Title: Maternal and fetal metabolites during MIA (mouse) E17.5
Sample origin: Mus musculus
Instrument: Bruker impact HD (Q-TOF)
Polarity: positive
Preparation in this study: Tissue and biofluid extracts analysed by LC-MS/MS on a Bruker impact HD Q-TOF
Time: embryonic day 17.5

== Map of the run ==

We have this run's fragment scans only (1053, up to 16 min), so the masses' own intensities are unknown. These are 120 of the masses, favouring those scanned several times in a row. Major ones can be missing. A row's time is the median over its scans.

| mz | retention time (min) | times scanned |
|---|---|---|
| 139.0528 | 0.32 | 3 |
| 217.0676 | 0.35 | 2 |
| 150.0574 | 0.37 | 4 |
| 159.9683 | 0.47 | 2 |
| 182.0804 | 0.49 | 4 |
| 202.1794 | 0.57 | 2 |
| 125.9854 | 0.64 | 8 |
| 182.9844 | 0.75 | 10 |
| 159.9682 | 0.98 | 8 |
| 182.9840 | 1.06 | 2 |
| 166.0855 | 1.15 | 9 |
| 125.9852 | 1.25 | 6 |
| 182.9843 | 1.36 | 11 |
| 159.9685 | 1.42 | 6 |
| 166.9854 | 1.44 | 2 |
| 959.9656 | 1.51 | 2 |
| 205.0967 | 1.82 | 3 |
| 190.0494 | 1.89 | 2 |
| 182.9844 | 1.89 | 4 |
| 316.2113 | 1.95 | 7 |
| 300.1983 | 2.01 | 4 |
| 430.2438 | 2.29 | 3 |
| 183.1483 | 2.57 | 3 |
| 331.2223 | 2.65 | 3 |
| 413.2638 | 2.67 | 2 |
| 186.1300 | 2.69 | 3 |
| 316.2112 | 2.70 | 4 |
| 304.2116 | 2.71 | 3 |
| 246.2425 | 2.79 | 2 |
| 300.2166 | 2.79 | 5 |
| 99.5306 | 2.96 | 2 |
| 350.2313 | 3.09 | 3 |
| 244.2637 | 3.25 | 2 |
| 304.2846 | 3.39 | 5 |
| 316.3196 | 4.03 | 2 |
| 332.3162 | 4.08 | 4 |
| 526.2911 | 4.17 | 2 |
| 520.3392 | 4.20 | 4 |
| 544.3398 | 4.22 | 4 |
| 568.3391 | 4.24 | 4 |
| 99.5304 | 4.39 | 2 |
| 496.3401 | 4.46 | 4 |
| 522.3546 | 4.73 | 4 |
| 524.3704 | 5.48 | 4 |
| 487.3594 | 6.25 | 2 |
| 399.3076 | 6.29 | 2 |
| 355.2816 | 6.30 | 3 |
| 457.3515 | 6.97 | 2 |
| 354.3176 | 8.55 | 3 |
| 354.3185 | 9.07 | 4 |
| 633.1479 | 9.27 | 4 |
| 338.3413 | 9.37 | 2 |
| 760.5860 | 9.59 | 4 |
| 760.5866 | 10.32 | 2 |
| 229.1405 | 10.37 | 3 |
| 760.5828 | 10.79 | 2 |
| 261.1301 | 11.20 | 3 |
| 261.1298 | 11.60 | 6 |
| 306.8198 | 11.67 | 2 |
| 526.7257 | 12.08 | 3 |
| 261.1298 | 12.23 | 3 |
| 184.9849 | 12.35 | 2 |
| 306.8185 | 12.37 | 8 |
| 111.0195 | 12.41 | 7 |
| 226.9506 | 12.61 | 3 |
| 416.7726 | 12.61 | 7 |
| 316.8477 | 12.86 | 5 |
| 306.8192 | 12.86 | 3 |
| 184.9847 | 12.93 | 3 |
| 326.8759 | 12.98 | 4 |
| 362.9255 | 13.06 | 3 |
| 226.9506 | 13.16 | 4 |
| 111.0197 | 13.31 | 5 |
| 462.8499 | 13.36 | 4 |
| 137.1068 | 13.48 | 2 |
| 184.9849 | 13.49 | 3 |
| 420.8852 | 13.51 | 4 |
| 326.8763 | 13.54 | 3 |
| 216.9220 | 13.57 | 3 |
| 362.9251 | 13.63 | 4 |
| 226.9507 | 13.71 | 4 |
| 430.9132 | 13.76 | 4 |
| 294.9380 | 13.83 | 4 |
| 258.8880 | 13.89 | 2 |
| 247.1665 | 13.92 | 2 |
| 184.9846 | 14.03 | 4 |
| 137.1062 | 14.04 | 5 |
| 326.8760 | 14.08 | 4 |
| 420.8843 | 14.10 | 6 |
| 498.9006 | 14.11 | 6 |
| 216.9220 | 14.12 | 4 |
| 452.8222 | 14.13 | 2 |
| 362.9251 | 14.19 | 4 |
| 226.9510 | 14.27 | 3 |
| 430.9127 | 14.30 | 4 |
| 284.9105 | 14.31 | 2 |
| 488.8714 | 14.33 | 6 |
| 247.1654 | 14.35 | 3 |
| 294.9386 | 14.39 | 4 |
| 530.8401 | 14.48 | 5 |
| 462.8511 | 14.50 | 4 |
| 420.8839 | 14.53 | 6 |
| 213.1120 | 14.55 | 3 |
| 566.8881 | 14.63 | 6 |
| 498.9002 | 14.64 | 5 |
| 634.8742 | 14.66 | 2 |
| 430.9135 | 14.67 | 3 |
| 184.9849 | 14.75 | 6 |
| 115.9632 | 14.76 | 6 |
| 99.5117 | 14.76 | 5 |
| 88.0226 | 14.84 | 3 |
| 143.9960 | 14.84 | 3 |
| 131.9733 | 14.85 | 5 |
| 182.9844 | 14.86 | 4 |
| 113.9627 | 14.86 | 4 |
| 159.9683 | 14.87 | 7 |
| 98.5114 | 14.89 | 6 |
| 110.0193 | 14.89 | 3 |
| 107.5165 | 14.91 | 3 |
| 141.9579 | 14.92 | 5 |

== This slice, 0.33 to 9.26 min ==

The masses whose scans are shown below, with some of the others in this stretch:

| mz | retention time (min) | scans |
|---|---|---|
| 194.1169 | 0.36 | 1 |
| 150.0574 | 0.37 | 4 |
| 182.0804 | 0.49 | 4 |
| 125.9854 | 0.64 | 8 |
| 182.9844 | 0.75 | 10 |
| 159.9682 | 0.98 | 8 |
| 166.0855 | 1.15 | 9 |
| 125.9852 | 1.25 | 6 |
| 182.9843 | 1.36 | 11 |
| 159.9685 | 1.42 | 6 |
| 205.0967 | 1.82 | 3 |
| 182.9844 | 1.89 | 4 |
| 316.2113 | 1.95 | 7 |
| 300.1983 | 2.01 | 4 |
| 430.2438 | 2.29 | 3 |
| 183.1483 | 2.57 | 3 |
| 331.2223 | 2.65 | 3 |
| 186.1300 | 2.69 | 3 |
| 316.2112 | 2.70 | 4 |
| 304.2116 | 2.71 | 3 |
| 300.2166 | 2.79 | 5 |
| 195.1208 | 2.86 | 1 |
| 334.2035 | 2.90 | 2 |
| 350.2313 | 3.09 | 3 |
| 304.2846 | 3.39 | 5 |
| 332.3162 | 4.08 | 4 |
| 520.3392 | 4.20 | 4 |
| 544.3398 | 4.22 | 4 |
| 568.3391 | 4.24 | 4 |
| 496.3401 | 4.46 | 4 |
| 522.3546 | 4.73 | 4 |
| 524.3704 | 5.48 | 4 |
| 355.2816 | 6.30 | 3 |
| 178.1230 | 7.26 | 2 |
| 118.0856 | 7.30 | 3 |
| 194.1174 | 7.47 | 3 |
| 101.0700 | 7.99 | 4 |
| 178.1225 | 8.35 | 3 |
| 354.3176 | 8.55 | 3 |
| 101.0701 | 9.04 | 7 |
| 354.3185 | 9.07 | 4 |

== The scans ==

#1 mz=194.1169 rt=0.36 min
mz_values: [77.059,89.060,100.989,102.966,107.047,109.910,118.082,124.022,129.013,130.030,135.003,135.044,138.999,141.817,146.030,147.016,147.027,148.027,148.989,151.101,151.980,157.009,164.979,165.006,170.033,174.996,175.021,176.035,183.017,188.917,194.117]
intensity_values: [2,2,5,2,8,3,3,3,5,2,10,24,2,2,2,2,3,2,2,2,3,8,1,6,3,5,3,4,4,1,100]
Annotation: Tentative composition C11H16NO2+.

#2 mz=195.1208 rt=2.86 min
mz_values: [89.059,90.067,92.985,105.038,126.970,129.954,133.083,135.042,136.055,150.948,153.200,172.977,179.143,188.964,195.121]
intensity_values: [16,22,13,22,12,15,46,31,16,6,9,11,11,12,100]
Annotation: Tentative composition C11H16NO2+. What was isolated is the M+1 isotope of that ion.

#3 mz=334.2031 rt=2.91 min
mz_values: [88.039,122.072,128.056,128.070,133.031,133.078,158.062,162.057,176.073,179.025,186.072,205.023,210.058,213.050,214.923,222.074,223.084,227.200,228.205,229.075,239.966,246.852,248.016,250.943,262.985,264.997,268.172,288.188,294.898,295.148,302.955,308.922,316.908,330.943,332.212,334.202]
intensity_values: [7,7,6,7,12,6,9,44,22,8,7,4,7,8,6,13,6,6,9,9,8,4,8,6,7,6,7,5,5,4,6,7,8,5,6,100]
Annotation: The ion is C16H32NO4S+. This scan alone may not settle the call.

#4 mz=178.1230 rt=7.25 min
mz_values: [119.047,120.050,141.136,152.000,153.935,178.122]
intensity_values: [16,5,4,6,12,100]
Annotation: Tentative composition C11H16NO+.

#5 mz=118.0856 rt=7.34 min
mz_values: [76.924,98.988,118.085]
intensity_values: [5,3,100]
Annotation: The ion is C5H12NO2+. This scan alone may not settle the call.

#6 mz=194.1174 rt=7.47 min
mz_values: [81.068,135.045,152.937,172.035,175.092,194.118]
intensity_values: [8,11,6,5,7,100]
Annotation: The ion is C11H16NO2+.

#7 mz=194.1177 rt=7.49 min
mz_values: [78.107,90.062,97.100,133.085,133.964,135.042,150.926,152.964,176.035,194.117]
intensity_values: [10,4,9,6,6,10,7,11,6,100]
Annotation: Tentative composition C11H16NO2+.

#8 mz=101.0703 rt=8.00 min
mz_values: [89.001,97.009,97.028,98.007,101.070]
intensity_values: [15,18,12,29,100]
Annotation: Tentative composition C4H9N2O+. This scan alone may not settle the call.

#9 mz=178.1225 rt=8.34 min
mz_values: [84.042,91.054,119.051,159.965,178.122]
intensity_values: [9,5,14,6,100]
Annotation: The ion is C11H16NO+. This scan alone may not settle the call.

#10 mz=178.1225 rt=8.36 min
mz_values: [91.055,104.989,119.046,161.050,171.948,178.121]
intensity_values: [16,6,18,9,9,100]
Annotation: The ion is C11H16NO+.

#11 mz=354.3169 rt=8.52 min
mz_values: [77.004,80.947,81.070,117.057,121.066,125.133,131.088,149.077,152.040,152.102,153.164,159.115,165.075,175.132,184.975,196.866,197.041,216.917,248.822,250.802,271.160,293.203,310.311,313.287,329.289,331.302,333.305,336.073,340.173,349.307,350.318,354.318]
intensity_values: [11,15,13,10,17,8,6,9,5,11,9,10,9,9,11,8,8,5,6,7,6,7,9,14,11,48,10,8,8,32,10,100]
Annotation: No confident formula. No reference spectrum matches.

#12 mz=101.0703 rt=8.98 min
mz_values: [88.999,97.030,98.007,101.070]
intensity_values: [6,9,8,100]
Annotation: Tentative composition C4H9N2O+. This scan alone may not settle the call.

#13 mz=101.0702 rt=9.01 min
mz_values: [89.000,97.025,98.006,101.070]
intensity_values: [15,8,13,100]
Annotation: Tentative composition C4H9N2O+. This scan alone may not settle the call.

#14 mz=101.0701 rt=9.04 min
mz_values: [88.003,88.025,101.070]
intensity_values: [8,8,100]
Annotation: Tentative composition C4H9N2O+.

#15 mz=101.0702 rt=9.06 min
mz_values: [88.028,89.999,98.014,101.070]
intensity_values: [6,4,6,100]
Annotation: Tentative composition C4H9N2O+. This scan alone may not settle the call.

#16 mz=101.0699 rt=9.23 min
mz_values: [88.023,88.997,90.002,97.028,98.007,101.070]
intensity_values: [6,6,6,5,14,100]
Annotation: Likely formula C4H8N2O ([M+H]+, ion C4H9N2O+).

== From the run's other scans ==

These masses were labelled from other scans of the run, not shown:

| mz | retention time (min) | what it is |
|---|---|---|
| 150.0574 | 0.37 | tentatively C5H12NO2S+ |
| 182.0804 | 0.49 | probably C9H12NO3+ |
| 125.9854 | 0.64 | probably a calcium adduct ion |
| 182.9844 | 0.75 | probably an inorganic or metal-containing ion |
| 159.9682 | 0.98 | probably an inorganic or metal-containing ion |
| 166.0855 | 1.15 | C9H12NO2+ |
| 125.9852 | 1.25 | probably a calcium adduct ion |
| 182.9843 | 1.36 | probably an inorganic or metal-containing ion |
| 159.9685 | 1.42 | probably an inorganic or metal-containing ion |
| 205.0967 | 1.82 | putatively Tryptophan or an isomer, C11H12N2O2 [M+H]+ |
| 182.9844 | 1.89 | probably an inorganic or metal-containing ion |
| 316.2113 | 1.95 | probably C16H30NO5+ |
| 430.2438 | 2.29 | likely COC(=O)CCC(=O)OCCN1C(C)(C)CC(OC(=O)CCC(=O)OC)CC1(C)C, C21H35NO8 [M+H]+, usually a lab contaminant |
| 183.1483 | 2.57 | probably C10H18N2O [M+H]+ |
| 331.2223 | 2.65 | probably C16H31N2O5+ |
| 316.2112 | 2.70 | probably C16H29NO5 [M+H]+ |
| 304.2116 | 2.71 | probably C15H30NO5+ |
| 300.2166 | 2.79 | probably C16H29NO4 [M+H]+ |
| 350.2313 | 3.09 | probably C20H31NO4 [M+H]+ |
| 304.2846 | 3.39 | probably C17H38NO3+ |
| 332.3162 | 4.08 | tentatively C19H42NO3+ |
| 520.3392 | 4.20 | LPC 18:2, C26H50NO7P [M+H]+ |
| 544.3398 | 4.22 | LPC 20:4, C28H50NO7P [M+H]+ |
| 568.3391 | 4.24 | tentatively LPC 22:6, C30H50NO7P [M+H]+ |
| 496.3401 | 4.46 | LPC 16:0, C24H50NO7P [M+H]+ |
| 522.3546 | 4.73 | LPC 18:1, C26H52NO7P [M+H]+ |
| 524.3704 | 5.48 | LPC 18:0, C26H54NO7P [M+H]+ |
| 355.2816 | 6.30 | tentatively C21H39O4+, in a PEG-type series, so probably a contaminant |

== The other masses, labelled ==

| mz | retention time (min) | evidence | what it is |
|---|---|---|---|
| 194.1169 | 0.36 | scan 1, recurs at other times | tentatively C11H16NO2+ (perhaps background, or a peak's tail) |
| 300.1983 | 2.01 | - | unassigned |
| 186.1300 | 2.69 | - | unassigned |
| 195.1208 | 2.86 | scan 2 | perhaps an isotope peak of C11H16NO2+ |
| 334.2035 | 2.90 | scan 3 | probably C16H32NO4S+ |
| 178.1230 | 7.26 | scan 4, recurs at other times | tentatively C11H16NO+ (perhaps background, or a peak's tail) |
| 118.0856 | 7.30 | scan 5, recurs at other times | probably C5H12NO2+ (perhaps background, or a peak's tail) |
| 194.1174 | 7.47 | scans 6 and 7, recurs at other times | probably C11H16NO2+ (perhaps background, or a peak's tail) |
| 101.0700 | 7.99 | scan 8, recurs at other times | tentatively C4H9N2O+ (perhaps background, or a peak's tail) |
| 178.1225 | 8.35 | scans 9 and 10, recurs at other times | probably C11H16NO+ (perhaps background, or a peak's tail) |
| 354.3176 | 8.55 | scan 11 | unassigned |
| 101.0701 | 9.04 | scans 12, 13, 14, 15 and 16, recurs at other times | probably C4H8N2O [M+H]+ (perhaps background, or a peak's tail) |
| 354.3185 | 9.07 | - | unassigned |